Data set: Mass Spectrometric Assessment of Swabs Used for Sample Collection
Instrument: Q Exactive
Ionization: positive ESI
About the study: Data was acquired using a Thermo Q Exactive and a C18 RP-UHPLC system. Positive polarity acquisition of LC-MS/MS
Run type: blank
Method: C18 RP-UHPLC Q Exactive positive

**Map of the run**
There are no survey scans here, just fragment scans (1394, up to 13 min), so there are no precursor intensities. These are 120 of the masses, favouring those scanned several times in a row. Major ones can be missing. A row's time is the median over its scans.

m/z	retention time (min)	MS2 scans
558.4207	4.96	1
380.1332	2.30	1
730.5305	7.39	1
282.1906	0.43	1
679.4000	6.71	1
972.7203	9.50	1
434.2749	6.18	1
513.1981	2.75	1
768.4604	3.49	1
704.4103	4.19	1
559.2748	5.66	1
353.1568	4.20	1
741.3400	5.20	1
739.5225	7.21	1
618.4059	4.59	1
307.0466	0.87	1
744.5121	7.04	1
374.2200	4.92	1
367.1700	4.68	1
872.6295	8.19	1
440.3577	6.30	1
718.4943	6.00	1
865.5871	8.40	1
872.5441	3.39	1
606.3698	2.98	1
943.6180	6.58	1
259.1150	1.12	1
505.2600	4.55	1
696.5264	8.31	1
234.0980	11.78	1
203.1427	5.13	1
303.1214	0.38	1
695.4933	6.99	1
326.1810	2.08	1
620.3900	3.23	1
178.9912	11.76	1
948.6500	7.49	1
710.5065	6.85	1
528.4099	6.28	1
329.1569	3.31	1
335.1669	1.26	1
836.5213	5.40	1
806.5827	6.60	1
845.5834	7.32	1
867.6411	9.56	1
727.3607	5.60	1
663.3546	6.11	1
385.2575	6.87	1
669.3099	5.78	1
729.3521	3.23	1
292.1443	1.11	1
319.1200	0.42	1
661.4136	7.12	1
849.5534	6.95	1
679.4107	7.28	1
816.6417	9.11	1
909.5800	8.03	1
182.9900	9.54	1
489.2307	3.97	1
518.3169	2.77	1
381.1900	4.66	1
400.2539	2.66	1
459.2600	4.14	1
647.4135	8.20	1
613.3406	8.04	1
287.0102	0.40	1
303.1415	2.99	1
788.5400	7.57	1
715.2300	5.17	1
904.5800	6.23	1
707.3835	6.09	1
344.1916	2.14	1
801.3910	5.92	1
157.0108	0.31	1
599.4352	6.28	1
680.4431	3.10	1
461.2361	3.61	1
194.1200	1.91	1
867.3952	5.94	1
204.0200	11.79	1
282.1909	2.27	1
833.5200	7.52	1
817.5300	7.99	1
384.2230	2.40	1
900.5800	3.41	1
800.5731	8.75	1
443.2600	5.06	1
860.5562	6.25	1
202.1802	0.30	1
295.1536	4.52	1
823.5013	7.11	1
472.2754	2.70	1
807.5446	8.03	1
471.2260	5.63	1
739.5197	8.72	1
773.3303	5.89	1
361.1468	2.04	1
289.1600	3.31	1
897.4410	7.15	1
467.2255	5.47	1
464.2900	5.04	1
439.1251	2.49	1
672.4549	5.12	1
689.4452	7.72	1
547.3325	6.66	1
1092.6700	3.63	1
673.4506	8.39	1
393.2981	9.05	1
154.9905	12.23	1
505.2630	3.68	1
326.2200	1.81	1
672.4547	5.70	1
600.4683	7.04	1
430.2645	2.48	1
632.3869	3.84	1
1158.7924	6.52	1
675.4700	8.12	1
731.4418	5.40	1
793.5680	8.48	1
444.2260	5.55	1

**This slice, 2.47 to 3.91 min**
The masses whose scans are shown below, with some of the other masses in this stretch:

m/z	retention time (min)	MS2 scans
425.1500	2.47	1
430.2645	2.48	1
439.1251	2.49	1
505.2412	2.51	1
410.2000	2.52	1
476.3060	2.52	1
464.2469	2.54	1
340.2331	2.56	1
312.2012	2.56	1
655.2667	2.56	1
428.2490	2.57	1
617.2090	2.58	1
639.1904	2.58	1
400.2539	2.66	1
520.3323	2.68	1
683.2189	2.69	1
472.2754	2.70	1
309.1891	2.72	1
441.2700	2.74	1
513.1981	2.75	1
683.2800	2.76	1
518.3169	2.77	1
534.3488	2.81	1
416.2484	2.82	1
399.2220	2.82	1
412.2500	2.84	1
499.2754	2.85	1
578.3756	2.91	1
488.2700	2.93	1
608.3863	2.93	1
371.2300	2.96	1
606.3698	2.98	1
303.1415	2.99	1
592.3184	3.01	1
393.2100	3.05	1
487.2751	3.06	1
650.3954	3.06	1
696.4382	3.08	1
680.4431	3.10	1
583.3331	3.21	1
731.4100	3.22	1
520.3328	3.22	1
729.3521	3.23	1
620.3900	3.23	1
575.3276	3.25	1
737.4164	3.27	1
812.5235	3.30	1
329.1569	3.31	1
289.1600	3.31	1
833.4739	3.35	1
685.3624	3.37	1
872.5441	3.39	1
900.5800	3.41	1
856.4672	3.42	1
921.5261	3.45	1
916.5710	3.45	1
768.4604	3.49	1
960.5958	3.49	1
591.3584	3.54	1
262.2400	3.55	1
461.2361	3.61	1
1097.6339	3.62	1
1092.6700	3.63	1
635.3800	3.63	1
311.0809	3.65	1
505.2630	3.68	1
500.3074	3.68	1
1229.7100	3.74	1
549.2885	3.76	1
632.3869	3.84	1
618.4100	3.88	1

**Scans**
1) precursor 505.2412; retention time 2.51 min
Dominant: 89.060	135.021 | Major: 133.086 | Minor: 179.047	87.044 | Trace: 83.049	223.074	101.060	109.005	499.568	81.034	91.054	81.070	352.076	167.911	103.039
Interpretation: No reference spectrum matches. Candidate ion formulas, none certain: C20H42O12P+ 0.36; C25H38NaO9+ 0.35. By mass alone: 101.060 C5H9O2+, 89.060 C4H9O2+, 87.044 C4H7O2+, 83.049 C5H7O+. Often a marker: 89.060 (polyethylene glycol unit); isomers are possible.

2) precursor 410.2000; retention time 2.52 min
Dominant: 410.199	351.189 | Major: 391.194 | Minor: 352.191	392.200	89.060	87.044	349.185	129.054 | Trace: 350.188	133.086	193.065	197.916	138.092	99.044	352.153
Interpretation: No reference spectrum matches. Formula: undetermined. By mass alone: 89.060 C4H9O2+, 87.044 C4H7O2+. Often a marker: 89.060 (polyethylene glycol unit); isomers are possible.

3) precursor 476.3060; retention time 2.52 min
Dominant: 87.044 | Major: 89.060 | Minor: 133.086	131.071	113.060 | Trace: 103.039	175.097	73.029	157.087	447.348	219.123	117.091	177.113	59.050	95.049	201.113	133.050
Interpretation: [M+NH4]+ of C20H42O11, probably decaethylene glycol, OCCOCCOCCOCCOCCOCCOCCOCCOCCOCCO. Estimated probability 0.72. Likely class: Organooxygen compounds.
Candidates for C20H42O11 [M+NH4]+, with the chance of each:
decaethylene glycol, OCCOCCOCCOCCOCCOCCOCCOCCOCCOCCO 0.72
COC(COCCOCCOCCOCCOCCOCCOCCOCCO)OC 0.03
other 0.25
Annotated peaks:
175.097 C8H15O4+
157.087 C8H13O3+
131.071 C6H11O3+
113.060 C6H9O2+
103.039 C4H7O3+
89.060 C4H9O2+ (*CCOCCO)
87.044 C4H7O2+
73.029 C3H5O2+

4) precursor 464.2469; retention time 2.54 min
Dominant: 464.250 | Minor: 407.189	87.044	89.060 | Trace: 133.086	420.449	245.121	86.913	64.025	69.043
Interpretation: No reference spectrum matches. Candidate ion formulas, none certain: C25H38NO5S+ 0.70. If C25H38NO5S+: assigned ions: 407.189 C22H31O5S+, 245.121 C12H21O3S+, 87.044 C4H7O2+.

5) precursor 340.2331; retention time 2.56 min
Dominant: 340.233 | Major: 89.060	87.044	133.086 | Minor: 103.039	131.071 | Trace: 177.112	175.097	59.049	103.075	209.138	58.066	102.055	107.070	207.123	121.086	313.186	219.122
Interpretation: Ion formula probably C15H34NO7+. This spectrum alone may not be enough to confirm it. Estimated probability 0.57.
Candidates for C15H30O7 [M+NH4]+, with the chance of each:
C=CCOCCOCCOCCOCCOCCOCCO 0.13
other 0.87
Annotated peaks:
340.233 C15H34NO7+ (precursor)
209.138 C9H21O5+
175.097 C8H15O4+
131.071 C6H11O3+
103.075 C5H11O2+
103.039 C4H7O3+
89.060 C4H9O2+
87.044 C4H7O2+
59.049 C3H7O+

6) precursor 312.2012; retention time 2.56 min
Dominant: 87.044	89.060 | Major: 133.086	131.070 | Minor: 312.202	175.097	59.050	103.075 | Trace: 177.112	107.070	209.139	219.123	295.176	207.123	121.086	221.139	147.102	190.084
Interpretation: Ion C13H30NO7+, likely [M+NH4]+ of C13H26O7; structure open. Estimated probability 0.80.
Candidates for C13H26O7 [M+NH4]+, with the chance of each:
COCCOCCOCCOCCOCCC(=O)OC 0.29
OCCOCCOCCOCCOCCOCC1CO1 0.04
COCCOCCOCCOCCOCCOCC=O 0.04
other 0.63
Annotated peaks:
312.202 C13H30NO7+ (precursor)
295.176 C13H27O7+
219.123 C10H19O5+
209.139 C9H21O5+
207.123 C9H19O5+
131.070 C6H11O3+
107.070 C4H11O3+
103.075 C5H11O2+
89.060 C4H9O2+
87.044 C4H7O2+
59.050 C3H7O+

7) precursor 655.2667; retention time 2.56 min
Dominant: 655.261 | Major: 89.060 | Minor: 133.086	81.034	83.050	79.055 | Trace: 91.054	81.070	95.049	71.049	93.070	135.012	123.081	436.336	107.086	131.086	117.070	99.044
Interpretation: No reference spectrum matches. Formula: undetermined. By mass alone: 131.086 C10H11+, 123.081 C8H11O+, 117.070 C9H9+, 107.086 C8H11+, 99.044 C5H7O2+, 95.049 C6H7O+, 93.070 C7H9+, 91.054 C7H7+, 89.060 C4H9O2+, 83.050 C5H7O+, 81.070 C6H9+, 81.034 C5H5O+, 79.055 C6H7+, 71.049 C4H7O+. Often a marker: 91.054 (benzyl or tropylium), 89.060 (polyethylene glycol unit); isomers are possible.

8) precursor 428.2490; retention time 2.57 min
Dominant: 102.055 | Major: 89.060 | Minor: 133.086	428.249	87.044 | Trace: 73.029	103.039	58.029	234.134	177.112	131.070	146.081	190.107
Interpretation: Ion C18H38NO10+, likely [M+H]+ of C18H37NO10; structure open. Estimated probability 0.89.
Candidates for C18H37NO10 [M+H]+, with the chance of each:
NC(=O)COCCOCCOCCOCCOCCOCCOCCOCCO (in silico) 0.06
CNC(=O)OCCOCCOCCOCCOCCOCCOCCOCCO (in silico) 0.06
other 0.88
Annotated peaks:
428.249 C18H38NO10+ (precursor)
103.039 C4H7O3+
102.055 C4H8NO2+
89.060 C4H9O2+
87.044 C4H7O2+
73.029 C3H5O2+

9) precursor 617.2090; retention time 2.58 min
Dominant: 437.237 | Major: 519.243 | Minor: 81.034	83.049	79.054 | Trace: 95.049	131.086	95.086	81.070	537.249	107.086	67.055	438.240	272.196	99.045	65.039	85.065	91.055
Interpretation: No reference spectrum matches. Candidate ion formulas, none certain: C28H41O11S2+ 0.19. By mass alone: 131.086 C10H11+, 107.086 C8H11+, 95.086 C7H11+, 95.049 C6H7O+, 83.049 C5H7O+, 81.070 C6H9+, 81.034 C5H5O+, 79.054 C6H7+, 67.055 C5H7+.

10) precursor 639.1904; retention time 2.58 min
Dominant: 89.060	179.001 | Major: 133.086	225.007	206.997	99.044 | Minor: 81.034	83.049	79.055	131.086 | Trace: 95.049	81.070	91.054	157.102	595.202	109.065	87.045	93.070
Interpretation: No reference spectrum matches. Formula: undetermined. By mass alone: 157.102 C12H13+, 131.086 C10H11+, 109.065 C7H9O+, 99.044 C5H7O2+, 95.049 C6H7O+, 93.070 C7H9+, 91.054 C7H7+, 89.060 C4H9O2+, 87.045 C4H7O2+, 83.049 C5H7O+, 81.070 C6H9+, 81.034 C5H5O+, 79.055 C6H7+. Often a marker: 89.060 (polyethylene glycol unit); isomers are possible.

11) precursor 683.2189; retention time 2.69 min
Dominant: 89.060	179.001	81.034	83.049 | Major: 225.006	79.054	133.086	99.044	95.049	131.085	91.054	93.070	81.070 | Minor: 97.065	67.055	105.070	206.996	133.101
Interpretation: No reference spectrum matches. Formula: undetermined. By mass alone: 131.085 C10H11+, 105.070 C8H9+, 99.044 C5H7O2+, 97.065 C6H9O+, 95.049 C6H7O+, 93.070 C7H9+, 91.054 C7H7+, 89.060 C4H9O2+, 83.049 C5H7O+, 81.070 C6H9+, 81.034 C5H5O+, 79.054 C6H7+, 67.055 C5H7+. Often a marker: 91.054 (benzyl or tropylium), 89.060 (polyethylene glycol unit); isomers are possible.

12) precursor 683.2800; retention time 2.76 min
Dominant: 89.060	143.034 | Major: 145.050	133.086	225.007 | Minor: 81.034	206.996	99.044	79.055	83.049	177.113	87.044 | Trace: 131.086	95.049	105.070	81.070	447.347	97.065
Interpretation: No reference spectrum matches. Formula: undetermined. By mass alone: 131.086 C10H11+, 105.070 C8H9+, 99.044 C5H7O2+, 97.065 C6H9O+, 95.049 C6H7O+, 89.060 C4H9O2+, 87.044 C4H7O2+, 83.049 C5H7O+, 81.070 C6H9+, 81.034 C5H5O+, 79.055 C6H7+. Often a marker: 89.060 (polyethylene glycol unit); isomers are possible.

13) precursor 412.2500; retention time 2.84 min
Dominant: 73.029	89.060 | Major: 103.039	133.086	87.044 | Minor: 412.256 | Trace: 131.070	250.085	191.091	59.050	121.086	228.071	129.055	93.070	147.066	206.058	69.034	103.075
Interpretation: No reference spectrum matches. Formula: undetermined. By mass alone: 131.070 C6H11O3+, 103.039 C4H7O3+, 89.060 C4H9O2+, 87.044 C4H7O2+, 73.029 C3H5O2+. Often a marker: 89.060 (polyethylene glycol unit); isomers are possible.

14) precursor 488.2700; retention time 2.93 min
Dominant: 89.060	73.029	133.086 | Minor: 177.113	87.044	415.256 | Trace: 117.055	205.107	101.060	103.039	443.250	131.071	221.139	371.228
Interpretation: Ion formula probably C20H42NO12+. Estimated probability 0.59.
Candidates for C20H38O12 [M+NH4]+, with the chance of each:
O=COCCOCCOCCOCCOCCOCCOCCOCCOCCOC=O (in silico) 0.12
O=C(O)CCOCCOCCOCCOCCOCCOCCOCCOCCC(=O)O 0.07
other 0.81
Annotated peaks:
443.250 C19H39O11+
415.256 C18H39O10+
205.107 C9H17O5+
131.071 C6H11O3+
117.055 C5H9O3+
103.039 C4H7O3+
101.060 C5H9O2+
89.060 C4H9O2+
87.044 C4H7O2+
73.029 C3H5O2+

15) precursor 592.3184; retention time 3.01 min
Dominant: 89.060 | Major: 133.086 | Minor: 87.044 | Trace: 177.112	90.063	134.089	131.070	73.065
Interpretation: Ion formula probably C24H50NO15+. Estimated probability 0.64.
Annotated peaks:
89.060 C4H9O2+
87.044 C4H7O2+

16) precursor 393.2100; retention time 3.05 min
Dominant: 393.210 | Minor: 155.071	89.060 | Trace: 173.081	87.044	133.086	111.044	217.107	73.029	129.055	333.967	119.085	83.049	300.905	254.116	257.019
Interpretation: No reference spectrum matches. Candidate ion formulas, none certain: C16H34NaO9+ 0.23. By mass alone: 155.071 C8H11O3+, 129.055 C6H9O3+, 111.044 C6H7O2+, 89.060 C4H9O2+, 87.044 C4H7O2+, 83.049 C5H7O+, 73.029 C3H5O2+. Often a marker: 89.060 (polyethylene glycol unit); isomers are possible.

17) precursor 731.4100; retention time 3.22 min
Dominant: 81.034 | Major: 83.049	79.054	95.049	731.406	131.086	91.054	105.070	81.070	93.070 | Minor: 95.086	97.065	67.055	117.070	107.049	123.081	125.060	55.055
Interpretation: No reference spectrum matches. Formula: undetermined. By mass alone: 131.086 C10H11+, 125.060 C7H9O2+, 123.081 C8H11O+, 117.070 C9H9+, 107.049 C7H7O+, 105.070 C8H9+, 97.065 C6H9O+, 95.086 C7H11+, 95.049 C6H7O+, 93.070 C7H9+, 91.054 C7H7+, 83.049 C5H7O+, 81.070 C6H9+, 81.034 C5H5O+, 79.054 C6H7+, 67.055 C5H7+, 55.055 C4H7+. Often a marker: 91.054 (benzyl or tropylium); isomers are possible.

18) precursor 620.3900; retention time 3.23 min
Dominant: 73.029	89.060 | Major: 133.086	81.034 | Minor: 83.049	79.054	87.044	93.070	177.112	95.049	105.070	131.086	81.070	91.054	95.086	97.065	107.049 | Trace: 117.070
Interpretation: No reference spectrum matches. Candidate ion formulas, none certain: C33H54N3O8+ 0.44. By mass alone: 131.086 C10H11+, 117.070 C9H9+, 107.049 C7H7O+, 105.070 C8H9+, 97.065 C6H9O+, 95.086 C7H11+, 95.049 C6H7O+, 93.070 C7H9+, 91.054 C7H7+, 89.060 C4H9O2+, 87.044 C4H7O2+, 83.049 C5H7O+, 81.070 C6H9+, 81.034 C5H5O+, 79.054 C6H7+, 73.029 C3H5O2+. Often a marker: 89.060 (polyethylene glycol unit); isomers are possible.

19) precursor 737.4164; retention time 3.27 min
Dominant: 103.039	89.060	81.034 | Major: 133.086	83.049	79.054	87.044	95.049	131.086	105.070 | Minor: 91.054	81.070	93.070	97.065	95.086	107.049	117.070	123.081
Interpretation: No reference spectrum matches. Candidate ion formulas, none certain: C32H65O18+ 0.54. If right, neutral C32H64O18, [M+H]+. If C32H65O18+: assigned product ions: 131.086 C10H11+, 123.081 C8H11O+, 117.070 C9H9+, 107.049 C7H7O+, 105.070 C8H9+, 103.039 C4H7O3+, 97.065 C6H9O+, 95.086 C7H11+, 95.049 C6H7O+, 93.070 C7H9+, 91.054 C7H7+, 89.060 C4H9O2+, 87.044 C4H7O2+, 83.049 C5H7O+, 81.070 C6H9+, 81.034 C5H5O+, 79.054 C6H7+.

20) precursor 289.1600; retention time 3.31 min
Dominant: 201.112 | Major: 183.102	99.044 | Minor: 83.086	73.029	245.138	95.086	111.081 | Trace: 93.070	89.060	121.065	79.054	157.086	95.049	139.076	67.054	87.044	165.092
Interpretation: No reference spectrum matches. Formula: undetermined. By mass alone: 157.086 C8H13O3+, 111.081 C7H11O+, 99.044 C5H7O2+, 95.086 C7H11+, 93.070 C7H9+, 89.060 C4H9O2+, 83.086 C6H11+, 79.054 C6H7+, 73.029 C3H5O2+.

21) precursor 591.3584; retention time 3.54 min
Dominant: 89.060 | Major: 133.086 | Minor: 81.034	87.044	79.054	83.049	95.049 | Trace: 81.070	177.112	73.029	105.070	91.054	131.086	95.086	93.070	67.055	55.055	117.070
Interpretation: Tentatively HO-PEG13-OH, OCCOCCOCCOCCOCCOCCOCCOCCOCCOCCOCCOCCOCCO or a related isomer (C26H54O14, [M+H]+). Estimated probability 0.51.
Candidates for C26H54O14 [M+H]+, with the chance of each:
HO-PEG13-OH, OCCOCCOCCOCCOCCOCCOCCOCCOCCOCCOCCOCCOCCO 0.36
other 0.64
Annotated peaks:
131.086 C10H11+
117.070 C9H9+
105.070 C8H9+
95.086 C7H11+
95.049 C6H7O+
93.070 C7H9+
91.054 C7H7+
89.060 C4H9O2+
87.044 C4H7O2+
83.049 C5H7O+
81.070 C6H9+
81.034 C5H5O+
79.054 C6H7+
73.029 C3H5O2+
67.055 C5H7+
55.055 C4H7+

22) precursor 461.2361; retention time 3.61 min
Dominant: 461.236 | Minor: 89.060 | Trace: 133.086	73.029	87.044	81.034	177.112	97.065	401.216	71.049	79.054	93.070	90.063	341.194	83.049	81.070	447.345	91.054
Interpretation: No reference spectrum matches. Formula: undetermined. By mass alone: 97.065 C6H9O+, 89.060 C4H9O2+, 87.044 C4H7O2+, 81.034 C5H5O+, 73.029 C3H5O2+, 71.049 C4H7O+. Often a marker: 89.060 (polyethylene glycol unit); isomers are possible.

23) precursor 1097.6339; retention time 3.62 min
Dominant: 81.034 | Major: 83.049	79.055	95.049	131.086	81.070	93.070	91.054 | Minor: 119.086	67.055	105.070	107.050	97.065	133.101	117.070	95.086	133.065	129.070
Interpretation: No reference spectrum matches. Formula: undetermined. By mass alone: 131.086 C10H11+, 129.070 C10H9+, 119.086 C9H11+, 117.070 C9H9+, 107.050 C7H7O+, 105.070 C8H9+, 97.065 C6H9O+, 95.086 C7H11+, 95.049 C6H7O+, 93.070 C7H9+, 91.054 C7H7+, 83.049 C5H7O+, 81.070 C6H9+, 81.034 C5H5O+, 79.055 C6H7+, 67.055 C5H7+. Often a marker: 91.054 (benzyl or tropylium); isomers are possible.

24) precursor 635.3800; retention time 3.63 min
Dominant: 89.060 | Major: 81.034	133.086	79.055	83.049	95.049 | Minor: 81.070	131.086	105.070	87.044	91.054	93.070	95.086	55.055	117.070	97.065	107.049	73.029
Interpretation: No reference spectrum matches. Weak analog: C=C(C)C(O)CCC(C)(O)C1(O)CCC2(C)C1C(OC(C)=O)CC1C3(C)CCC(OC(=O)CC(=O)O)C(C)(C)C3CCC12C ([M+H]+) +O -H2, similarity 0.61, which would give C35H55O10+. Candidate ion formulas, none certain: C35H55O10+ 0.56. If C35H55O10+: assigned product ions: 131.086 C10H11+, 117.070 C9H9+, 107.049 C7H7O+, 105.070 C8H9+, 97.065 C6H9O+, 95.086 C7H11+, 95.049 C6H7O+, 93.070 C7H9+, 91.054 C7H7+, 87.044 C4H7O2+, 83.049 C5H7O+, 81.070 C6H9+, 81.034 C5H5O+, 79.055 C6H7+, 73.029 C3H5O2+, 55.055 C4H7+.

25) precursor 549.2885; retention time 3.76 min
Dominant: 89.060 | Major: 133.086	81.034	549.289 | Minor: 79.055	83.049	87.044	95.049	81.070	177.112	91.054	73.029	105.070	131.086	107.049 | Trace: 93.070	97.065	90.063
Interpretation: Ion formula probably C24H46NaO12+. This ion alone may not settle the call. Estimated probability 0.64.
Annotated peaks:
549.289 C24H46NaO12+ (precursor)
131.086 C10H11+
107.049 C7H7O+
105.070 C8H9+
97.065 C6H9O+
95.049 C6H7O+
93.070 C7H9+
91.054 C7H7+
89.060 C4H9O2+
87.044 C4H7O2+
83.049 C5H7O+
81.070 C6H9+
81.034 C5H5O+
79.055 C6H7+
73.029 C3H5O2+

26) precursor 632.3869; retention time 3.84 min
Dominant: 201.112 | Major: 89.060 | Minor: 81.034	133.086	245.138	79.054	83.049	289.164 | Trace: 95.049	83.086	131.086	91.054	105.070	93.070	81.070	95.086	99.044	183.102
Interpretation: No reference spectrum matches. Formula: undetermined. By mass alone: 131.086 C10H11+, 105.070 C8H9+, 99.044 C5H7O2+, 95.086 C7H11+, 95.049 C6H7O+, 93.070 C7H9+, 91.054 C7H7+, 89.060 C4H9O2+, 83.086 C6H11+, 83.049 C5H7O+, 81.070 C6H9+, 81.034 C5H5O+, 79.054 C6H7+. Often a marker: 89.060 (polyethylene glycol unit); isomers are possible.

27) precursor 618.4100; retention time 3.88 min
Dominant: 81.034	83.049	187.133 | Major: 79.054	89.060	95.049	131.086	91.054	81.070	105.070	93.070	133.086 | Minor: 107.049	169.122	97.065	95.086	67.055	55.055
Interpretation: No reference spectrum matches. Candidate ion formulas, none certain: C34H56N3O7+ 0.09. By mass alone: 169.122 C10H17O2+, 131.086 C10H11+, 107.049 C7H7O+, 105.070 C8H9+, 97.065 C6H9O+, 95.086 C7H11+, 95.049 C6H7O+, 93.070 C7H9+, 91.054 C7H7+, 89.060 C4H9O2+, 83.049 C5H7O+, 81.070 C6H9+, 81.034 C5H5O+, 79.054 C6H7+, 67.055 C5H7+, 55.055 C4H7+. Often a marker: 91.054 (benzyl or tropylium), 89.060 (polyethylene glycol unit); isomers are possible.

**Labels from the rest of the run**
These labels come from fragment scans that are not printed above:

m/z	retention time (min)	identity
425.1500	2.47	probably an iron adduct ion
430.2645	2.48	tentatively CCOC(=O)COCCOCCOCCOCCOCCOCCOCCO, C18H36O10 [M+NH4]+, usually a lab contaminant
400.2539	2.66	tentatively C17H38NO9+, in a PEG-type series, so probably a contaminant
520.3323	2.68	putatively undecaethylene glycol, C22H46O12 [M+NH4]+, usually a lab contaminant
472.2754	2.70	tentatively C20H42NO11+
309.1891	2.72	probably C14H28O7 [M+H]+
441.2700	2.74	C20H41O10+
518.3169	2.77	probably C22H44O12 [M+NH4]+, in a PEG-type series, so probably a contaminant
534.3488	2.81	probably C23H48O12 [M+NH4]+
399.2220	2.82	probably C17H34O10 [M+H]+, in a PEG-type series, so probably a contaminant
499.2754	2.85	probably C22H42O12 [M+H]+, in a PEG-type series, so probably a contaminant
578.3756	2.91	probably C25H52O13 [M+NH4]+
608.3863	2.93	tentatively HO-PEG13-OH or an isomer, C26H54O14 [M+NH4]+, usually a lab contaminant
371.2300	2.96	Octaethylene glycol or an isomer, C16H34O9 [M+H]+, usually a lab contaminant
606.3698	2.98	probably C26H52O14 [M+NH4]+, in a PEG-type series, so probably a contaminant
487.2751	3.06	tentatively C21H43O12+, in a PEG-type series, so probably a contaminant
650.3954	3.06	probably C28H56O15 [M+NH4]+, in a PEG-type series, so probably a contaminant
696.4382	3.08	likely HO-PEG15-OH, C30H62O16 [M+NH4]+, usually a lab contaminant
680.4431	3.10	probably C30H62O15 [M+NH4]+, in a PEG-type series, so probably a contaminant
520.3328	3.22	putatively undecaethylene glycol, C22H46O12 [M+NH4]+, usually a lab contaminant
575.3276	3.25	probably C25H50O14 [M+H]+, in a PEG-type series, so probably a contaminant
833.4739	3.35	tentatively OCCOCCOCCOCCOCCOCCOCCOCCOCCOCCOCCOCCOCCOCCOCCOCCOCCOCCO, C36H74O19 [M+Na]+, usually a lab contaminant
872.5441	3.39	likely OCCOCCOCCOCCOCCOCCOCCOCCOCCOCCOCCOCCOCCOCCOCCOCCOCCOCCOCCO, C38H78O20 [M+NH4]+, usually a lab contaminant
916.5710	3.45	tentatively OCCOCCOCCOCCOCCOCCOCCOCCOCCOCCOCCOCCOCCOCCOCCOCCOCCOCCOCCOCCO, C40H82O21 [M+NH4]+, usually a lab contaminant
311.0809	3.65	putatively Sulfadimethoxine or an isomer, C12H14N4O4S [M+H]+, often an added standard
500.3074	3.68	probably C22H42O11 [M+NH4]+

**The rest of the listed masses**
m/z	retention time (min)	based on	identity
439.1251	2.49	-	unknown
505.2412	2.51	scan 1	unknown
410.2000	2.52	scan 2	unknown
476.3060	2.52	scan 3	likely decaethylene glycol, C20H42O11 [M+NH4]+, usually a lab contaminant
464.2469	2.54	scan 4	unknown
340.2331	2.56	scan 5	tentatively C15H34NO7+
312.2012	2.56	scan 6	probably C13H26O7 [M+NH4]+, in a PEG-type series, so probably a contaminant
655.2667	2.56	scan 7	unknown
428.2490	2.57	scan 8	probably C18H37NO10 [M+H]+
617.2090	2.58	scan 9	unknown
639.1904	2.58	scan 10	unknown
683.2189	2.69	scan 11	unknown
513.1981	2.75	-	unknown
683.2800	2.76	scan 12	unknown
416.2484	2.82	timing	probably [M+NH4]+ of the molecule that gives 399.2220 (C17H34O10), in a PEG-type series, so probably a contaminant
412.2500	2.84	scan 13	unknown
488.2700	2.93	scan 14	tentatively C20H42NO12+
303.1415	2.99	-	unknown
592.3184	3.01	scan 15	tentatively C24H50NO15+
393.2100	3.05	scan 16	unknown
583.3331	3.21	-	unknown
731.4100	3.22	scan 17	unknown
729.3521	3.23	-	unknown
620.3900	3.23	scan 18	unknown
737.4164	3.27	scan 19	unknown
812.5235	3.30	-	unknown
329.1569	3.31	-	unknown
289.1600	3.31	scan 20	unknown
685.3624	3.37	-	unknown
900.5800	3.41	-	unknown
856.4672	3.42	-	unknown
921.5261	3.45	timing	probably [M+Na]+ of the molecule that gives 916.5710 (C40H82O21), usually a lab contaminant
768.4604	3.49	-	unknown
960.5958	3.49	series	probably a PEG-type polymer or detergent, one of a series with steps of C2H4O
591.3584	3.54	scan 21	tentatively HO-PEG13-OH or an isomer, C26H54O14 [M+H]+, usually a lab contaminant
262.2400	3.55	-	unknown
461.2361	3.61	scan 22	unknown
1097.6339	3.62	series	probably a PEG-type polymer or detergent, one of a series with steps of C2H4O
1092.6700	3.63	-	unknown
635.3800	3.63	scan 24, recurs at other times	unknown (perhaps background, or a peak's tail)
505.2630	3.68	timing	probably [M+Na]+ of the molecule that gives 500.3074 (C22H42O11)
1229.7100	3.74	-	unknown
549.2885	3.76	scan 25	tentatively C24H46NaO12+
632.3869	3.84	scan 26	unknown
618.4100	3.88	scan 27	unknown

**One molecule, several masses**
- At 2.82 min, 2 masses probably come from one molecule, C17H34O10, in a PEG-type series, so probably a contaminant: 399.2220 [M+H]+ and 416.2484 [M+NH4]+.
- At 3.45 min, 2 masses probably come from one molecule, tentatively OCCOCCOCCOCCOCCOCCOCCOCCOCCOCCOCCOCCOCCOCCOCCOCCOCCOCCOCCOCCO (C40H82O21), usually a lab contaminant: 916.5710 [M+NH4]+ and 921.5261 [M+Na]+.
- At 3.68 min, 2 masses probably come from one molecule, C22H42O11: 500.3074 [M+NH4]+ and 505.2630 [M+Na]+.